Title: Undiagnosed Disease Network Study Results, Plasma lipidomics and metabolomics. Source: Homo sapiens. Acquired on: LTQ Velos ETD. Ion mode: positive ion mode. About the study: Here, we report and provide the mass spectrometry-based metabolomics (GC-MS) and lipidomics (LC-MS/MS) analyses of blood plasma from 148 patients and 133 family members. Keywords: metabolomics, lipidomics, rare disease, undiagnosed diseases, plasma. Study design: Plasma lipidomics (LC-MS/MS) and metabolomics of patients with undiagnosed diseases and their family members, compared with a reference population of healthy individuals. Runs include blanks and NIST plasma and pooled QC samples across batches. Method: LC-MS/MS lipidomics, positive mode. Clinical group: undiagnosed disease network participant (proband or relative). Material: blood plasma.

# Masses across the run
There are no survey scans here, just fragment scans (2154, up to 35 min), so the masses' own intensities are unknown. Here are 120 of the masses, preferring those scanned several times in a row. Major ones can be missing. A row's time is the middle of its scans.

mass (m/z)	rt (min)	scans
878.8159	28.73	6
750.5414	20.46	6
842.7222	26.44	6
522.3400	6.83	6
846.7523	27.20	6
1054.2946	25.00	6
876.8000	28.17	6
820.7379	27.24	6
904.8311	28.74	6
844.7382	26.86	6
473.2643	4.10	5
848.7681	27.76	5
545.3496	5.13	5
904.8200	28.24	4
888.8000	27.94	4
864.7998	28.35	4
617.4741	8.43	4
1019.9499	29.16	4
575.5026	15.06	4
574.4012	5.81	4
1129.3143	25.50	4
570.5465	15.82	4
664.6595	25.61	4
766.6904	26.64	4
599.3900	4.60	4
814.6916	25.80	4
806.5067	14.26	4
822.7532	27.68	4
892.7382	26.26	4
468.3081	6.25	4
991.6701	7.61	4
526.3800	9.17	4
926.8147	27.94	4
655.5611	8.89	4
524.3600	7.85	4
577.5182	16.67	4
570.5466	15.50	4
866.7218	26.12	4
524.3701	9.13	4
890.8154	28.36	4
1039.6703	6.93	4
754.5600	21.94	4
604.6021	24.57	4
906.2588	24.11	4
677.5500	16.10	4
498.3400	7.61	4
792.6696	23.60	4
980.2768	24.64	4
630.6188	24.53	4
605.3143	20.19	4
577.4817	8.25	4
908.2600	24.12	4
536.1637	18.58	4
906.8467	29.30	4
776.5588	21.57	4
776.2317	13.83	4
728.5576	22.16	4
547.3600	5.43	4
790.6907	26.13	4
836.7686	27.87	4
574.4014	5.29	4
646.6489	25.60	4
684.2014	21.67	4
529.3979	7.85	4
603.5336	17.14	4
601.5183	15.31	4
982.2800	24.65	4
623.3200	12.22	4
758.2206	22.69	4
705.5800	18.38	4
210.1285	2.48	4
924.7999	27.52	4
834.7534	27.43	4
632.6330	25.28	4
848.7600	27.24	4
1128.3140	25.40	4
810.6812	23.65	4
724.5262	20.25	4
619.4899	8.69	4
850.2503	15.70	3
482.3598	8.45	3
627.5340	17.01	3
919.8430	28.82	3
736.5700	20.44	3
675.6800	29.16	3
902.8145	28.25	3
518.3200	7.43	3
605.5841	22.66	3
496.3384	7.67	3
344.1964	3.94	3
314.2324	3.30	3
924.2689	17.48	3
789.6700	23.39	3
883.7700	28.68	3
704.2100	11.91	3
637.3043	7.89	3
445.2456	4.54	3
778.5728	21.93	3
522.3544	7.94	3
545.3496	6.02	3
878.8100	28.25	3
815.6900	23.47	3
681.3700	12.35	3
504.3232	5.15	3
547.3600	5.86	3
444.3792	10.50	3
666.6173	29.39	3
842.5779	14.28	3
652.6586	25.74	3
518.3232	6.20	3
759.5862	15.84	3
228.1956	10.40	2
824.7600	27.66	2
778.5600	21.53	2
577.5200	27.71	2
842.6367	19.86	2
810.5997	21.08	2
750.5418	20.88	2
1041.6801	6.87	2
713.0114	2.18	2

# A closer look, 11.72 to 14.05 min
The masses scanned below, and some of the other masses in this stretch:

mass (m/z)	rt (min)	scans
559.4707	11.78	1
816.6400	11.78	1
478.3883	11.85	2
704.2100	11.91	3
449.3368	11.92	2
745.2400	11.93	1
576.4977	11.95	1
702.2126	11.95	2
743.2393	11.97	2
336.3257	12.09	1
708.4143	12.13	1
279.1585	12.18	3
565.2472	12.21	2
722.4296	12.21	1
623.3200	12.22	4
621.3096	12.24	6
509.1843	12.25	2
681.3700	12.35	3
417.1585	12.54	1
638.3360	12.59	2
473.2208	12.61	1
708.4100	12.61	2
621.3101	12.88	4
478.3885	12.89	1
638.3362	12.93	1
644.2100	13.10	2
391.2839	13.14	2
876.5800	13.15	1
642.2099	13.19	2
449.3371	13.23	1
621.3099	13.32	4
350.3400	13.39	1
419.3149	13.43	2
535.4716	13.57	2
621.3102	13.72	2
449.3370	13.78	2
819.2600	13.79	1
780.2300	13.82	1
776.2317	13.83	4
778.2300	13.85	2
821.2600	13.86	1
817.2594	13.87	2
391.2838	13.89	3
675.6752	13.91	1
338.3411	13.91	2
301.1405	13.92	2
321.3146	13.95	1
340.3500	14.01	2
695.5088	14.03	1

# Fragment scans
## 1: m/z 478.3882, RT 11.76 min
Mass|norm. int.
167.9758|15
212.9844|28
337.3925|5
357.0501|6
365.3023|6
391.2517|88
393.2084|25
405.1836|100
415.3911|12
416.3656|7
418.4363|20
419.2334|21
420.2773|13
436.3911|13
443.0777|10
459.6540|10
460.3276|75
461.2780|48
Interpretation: Best ion formula, uncertain: C29H52NO4+. A better scan would help confirm this. Some main peaks are unassigned, so the spectrum may be mixed.

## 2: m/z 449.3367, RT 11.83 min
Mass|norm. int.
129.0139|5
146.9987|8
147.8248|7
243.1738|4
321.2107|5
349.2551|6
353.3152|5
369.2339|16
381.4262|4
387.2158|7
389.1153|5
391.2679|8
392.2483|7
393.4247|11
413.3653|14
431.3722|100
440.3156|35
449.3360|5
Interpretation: Best ion formula, uncertain: C26H45N2O4+. A better scan would help confirm this. Some main peaks are unassigned, so the spectrum may be mixed.

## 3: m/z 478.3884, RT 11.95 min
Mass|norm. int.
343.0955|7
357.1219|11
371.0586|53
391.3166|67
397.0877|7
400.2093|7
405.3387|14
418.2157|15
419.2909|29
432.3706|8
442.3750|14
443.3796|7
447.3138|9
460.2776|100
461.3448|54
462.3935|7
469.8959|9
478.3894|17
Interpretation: Best ion formula, uncertain: C29H52NO4+. A better scan would help confirm this. Some main peaks are unassigned, so the spectrum may be mixed.

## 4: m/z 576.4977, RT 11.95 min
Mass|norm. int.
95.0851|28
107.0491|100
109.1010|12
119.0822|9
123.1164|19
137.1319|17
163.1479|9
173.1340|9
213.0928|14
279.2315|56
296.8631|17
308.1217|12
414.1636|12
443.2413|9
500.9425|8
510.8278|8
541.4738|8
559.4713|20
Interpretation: The ion is C36H66NO4+. Estimated probability 0.97.
Assigned peaks: 559.4713: C36H63O4+ (loss of NH3); 279.2315: C18H31O2+; 163.1479: C12H19+; 137.1319: C10H17+; 123.1164: C9H15+; 109.1010: C8H13+; 107.0491: C7H7O+; 95.0851: C7H11+

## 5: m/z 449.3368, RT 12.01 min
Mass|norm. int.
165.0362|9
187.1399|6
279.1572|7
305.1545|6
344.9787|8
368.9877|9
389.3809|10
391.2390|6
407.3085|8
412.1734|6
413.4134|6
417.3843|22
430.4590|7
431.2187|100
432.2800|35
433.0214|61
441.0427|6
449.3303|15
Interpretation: Best ion formula, uncertain: C26H45N2O4+. A better scan would help confirm this. Some main peaks are unassigned, so the spectrum may be mixed.

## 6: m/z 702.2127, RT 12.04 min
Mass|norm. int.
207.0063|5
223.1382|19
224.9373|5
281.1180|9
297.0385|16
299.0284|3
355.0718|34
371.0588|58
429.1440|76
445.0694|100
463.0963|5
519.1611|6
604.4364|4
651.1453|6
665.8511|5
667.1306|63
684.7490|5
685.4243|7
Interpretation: Reads as siloxane background ion. A better scan would help confirm this. Estimated probability 0.93.

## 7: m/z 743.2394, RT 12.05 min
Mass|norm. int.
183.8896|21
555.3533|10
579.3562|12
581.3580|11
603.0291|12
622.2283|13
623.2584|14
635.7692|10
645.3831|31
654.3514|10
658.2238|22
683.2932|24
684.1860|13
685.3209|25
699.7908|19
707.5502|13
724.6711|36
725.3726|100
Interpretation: Best ion formula, uncertain: C33H43O19+. A better scan would help confirm this. Some main peaks are unassigned, so the spectrum may be mixed.

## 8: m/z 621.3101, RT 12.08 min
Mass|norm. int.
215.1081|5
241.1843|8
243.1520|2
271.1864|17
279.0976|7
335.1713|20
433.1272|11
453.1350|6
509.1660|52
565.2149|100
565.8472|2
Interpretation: The ion is C33H51O7P2+. A better scan would help confirm this. Some main peaks are unassigned, so the spectrum may be mixed.

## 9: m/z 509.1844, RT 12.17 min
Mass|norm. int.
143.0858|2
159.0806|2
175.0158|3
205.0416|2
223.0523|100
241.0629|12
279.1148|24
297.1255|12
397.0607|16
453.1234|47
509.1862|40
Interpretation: Reads as metal adduct ion. Estimated probability 0.66.

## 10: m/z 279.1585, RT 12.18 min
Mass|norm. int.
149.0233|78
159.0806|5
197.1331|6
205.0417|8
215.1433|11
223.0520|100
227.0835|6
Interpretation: The ion is C16H23O4+.

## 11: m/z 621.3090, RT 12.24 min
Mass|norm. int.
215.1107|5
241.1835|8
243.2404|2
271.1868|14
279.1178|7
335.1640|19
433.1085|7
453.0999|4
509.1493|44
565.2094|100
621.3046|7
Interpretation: The ion is C33H51O7P2+. A better scan would help confirm this. Some main peaks are unassigned, so the spectrum may be mixed.

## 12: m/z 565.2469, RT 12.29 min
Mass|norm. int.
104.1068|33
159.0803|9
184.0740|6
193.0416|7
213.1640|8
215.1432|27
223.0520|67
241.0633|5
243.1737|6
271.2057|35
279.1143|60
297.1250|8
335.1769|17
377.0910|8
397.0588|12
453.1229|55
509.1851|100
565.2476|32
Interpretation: Best ion formula, uncertain: C29H43O7P2+. Estimated probability 0.58.
Assigned peaks: 565.2476: precursor; 509.1851: C25H35O7P2+ (loss of C4H8); 453.1229: C21H27O7P2+; 397.0588: C17H19O7P2+; 377.0910: C15H23O7P2+; 335.1769: C19H28O3P+; 297.1250: C15H22O4P+; 279.1143: C15H20O3P+; 271.2057: C19H27O+; 243.1737: C17H23O+; 241.0633: C11H14O4P+; 223.0520: C11H12O3P+; 215.1432: C15H19O+; 213.1640: C16H21+; 159.0803: C11H11O+

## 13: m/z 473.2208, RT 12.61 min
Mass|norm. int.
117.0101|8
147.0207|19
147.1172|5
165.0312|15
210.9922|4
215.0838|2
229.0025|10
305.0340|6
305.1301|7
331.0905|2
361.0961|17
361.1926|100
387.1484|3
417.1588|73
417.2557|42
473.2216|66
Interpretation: Precursor loses C4H8 to 417.1588. Low-mass fragments fit 147.1172 C11H15+. No formula scored well. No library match.

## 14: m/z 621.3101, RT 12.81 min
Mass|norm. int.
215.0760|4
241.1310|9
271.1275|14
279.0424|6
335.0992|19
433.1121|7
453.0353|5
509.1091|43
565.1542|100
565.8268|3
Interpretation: The ion is C33H51O7P2+. A better scan would help confirm this. Some main peaks are unassigned, so the spectrum may be mixed.

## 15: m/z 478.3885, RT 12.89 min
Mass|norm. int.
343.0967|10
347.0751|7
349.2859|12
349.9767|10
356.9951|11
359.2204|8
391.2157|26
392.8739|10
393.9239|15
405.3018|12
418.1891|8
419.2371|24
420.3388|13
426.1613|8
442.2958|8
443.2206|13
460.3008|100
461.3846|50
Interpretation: Best ion formula, uncertain: C29H52NO4+. Some main peaks are unassigned, so the spectrum may be mixed.

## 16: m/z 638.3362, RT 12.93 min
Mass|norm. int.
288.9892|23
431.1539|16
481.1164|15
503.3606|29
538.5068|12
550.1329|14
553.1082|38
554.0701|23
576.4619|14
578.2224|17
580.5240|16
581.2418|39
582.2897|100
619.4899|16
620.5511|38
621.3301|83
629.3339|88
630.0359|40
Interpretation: Best ion formula, uncertain: C33H54NO7P2+. This ion alone may not settle the call. Some main peaks are unassigned, so the spectrum may be mixed.

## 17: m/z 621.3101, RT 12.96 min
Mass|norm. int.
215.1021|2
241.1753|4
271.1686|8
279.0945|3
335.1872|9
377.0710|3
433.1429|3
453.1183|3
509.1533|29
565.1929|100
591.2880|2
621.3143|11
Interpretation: The ion is C33H51O7P2+. A better scan would help confirm this. Some main peaks are unassigned, so the spectrum may be mixed.

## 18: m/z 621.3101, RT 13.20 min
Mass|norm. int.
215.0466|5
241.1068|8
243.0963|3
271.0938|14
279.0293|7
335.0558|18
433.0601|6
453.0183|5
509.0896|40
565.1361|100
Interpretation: The ion is C33H51O7P2+. A better scan would help confirm this. Some main peaks are unassigned, so the spectrum may be mixed.

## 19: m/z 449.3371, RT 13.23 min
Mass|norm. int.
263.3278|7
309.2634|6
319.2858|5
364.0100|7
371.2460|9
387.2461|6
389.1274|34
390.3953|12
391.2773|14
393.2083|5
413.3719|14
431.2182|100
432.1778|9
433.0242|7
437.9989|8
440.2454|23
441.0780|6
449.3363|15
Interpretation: Best ion formula, uncertain: C26H45N2O4+. A better scan would help confirm this. Some main peaks are unassigned, so the spectrum may be mixed.

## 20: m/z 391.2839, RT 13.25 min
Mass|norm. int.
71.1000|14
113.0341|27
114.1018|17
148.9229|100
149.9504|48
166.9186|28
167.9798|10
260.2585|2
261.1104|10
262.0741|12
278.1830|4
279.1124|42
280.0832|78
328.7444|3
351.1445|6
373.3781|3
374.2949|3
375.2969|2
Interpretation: Best ion formula, uncertain: C24H39O4+. A better scan would help confirm this. Some main peaks are unassigned, so the spectrum may be mixed.

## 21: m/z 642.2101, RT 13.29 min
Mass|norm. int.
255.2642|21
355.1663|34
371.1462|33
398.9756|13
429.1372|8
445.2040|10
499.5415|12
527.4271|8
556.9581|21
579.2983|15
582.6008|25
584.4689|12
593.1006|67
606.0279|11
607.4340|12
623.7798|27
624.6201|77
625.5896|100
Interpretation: Reads as siloxane background ion. A better scan would help confirm this. Estimated probability 0.93.

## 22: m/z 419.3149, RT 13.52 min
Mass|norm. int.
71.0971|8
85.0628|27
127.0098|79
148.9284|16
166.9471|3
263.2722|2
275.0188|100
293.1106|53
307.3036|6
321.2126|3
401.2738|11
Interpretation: The ion is C26H43O4+. A better scan would help confirm this. Some main peaks are unassigned, so the spectrum may be mixed.

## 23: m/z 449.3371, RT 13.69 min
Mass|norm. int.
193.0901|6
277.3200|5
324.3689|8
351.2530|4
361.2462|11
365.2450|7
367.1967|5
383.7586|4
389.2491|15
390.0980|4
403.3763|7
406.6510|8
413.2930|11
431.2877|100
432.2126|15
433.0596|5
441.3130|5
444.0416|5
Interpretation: Best ion formula, uncertain: C26H45N2O4+. A better scan would help confirm this. Some main peaks are unassigned, so the spectrum may be mixed.

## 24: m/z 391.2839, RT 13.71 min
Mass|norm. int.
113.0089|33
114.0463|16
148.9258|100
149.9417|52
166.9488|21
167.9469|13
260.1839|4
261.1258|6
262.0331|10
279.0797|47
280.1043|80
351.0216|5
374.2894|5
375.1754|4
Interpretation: Best ion formula, uncertain: C24H39O4+. A better scan would help confirm this. Some main peaks are unassigned, so the spectrum may be mixed.

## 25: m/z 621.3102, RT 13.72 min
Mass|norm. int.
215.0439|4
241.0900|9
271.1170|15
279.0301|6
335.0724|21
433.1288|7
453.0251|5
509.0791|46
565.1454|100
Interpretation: The ion is C33H51O7P2+. A better scan would help confirm this. Some main peaks are unassigned, so the spectrum may be mixed.

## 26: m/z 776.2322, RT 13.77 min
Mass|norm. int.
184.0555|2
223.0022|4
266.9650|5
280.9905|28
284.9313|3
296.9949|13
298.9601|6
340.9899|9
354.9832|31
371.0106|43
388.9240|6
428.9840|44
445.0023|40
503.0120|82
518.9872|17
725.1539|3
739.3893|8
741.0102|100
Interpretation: Reads as siloxane background ion. A better scan would help confirm this. Estimated probability 0.93.

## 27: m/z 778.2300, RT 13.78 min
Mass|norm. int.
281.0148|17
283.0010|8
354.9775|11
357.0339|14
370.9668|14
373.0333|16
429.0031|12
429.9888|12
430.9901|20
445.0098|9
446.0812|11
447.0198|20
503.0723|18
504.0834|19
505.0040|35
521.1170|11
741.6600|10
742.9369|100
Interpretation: Reads as siloxane background ion. A better scan would help confirm this. Estimated probability 0.93.

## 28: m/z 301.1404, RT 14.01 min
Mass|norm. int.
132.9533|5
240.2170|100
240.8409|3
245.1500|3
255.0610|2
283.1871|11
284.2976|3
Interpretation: Best ion formula, uncertain: C16H22NaO4+. A better scan would help confirm this. Some main peaks are unassigned, so the spectrum may be mixed.

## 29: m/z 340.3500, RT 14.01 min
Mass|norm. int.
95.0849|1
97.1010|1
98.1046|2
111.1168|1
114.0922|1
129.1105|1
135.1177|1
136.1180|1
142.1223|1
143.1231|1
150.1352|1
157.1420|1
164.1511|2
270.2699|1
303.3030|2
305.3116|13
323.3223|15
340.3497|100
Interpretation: Low-mass fragments fit 111.1168 C8H15+, 97.1010 C7H13+. No formula scored well. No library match.

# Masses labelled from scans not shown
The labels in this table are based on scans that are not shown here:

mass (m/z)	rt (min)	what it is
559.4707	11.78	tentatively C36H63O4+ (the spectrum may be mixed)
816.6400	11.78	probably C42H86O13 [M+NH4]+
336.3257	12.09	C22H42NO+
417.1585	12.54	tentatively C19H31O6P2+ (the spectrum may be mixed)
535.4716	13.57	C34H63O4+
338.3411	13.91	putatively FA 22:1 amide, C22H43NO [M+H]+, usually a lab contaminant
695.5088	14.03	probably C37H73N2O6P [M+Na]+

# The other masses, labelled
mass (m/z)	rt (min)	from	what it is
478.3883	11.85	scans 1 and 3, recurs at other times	tentatively C29H52NO4+ (the spectrum may be mixed) (perhaps background, or a peak's tail)
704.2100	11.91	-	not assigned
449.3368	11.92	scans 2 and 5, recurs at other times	tentatively C26H45N2O4+ (the spectrum may be mixed) (perhaps background, or a peak's tail)
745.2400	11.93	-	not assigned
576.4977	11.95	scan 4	C36H66NO4+
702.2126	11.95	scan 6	probably a siloxane background ion
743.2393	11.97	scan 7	tentatively C33H43O19+ (the spectrum may be mixed)
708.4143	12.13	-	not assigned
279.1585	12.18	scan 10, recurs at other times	probably C16H23O4+ (perhaps background, or a peak's tail)
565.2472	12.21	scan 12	tentatively C29H43O7P2+
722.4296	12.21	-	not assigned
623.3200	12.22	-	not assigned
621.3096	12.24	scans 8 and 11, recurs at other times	probably C33H51O7P2+ (the spectrum may be mixed) (perhaps background, or a peak's tail)
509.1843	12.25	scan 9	probably a metal adduct ion
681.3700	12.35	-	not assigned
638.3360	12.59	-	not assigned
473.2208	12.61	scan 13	not assigned
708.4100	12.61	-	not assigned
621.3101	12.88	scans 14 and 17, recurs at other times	probably C33H51O7P2+ (the spectrum may be mixed) (perhaps background, or a peak's tail)
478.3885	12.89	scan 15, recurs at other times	tentatively C29H52NO4+ (the spectrum may be mixed) (perhaps background, or a peak's tail)
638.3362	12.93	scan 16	tentatively C33H54NO7P2+ (the spectrum may be mixed)
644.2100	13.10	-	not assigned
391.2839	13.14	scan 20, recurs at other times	tentatively C24H39O4+ (the spectrum may be mixed) (perhaps background, or a peak's tail)
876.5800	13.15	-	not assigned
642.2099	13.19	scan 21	probably a siloxane background ion
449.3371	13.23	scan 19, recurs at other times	tentatively C26H45N2O4+ (the spectrum may be mixed) (perhaps background, or a peak's tail)
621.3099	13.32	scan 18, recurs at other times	probably C33H51O7P2+ (the spectrum may be mixed) (perhaps background, or a peak's tail)
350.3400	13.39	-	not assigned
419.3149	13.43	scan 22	probably C26H43O4+ (the spectrum may be mixed)
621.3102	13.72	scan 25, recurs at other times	probably C33H51O7P2+ (the spectrum may be mixed) (perhaps background, or a peak's tail)
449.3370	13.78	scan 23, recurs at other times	tentatively C26H45N2O4+ (the spectrum may be mixed) (perhaps background, or a peak's tail)
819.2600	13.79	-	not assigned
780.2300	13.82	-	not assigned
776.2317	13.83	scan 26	probably a siloxane background ion
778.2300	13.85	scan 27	probably a siloxane background ion
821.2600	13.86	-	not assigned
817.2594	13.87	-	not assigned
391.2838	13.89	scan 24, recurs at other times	tentatively C24H39O4+ (the spectrum may be mixed) (perhaps background, or a peak's tail)
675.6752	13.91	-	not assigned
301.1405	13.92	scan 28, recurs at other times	tentatively C16H22NaO4+ (the spectrum may be mixed) (perhaps background, or a peak's tail)
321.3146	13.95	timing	probably [M+H-NH3]+ of the molecule that gives 338.3411 (putatively FA 22:1 amide), usually a lab contaminant
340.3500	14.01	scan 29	not assigned

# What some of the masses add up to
- At 13.91 min, 2 masses probably come from one molecule, putatively FA 22:1 amide (C22H43NO), usually a lab contaminant: 338.3411 [M+H]+ and 321.3146 [M+H-NH3]+.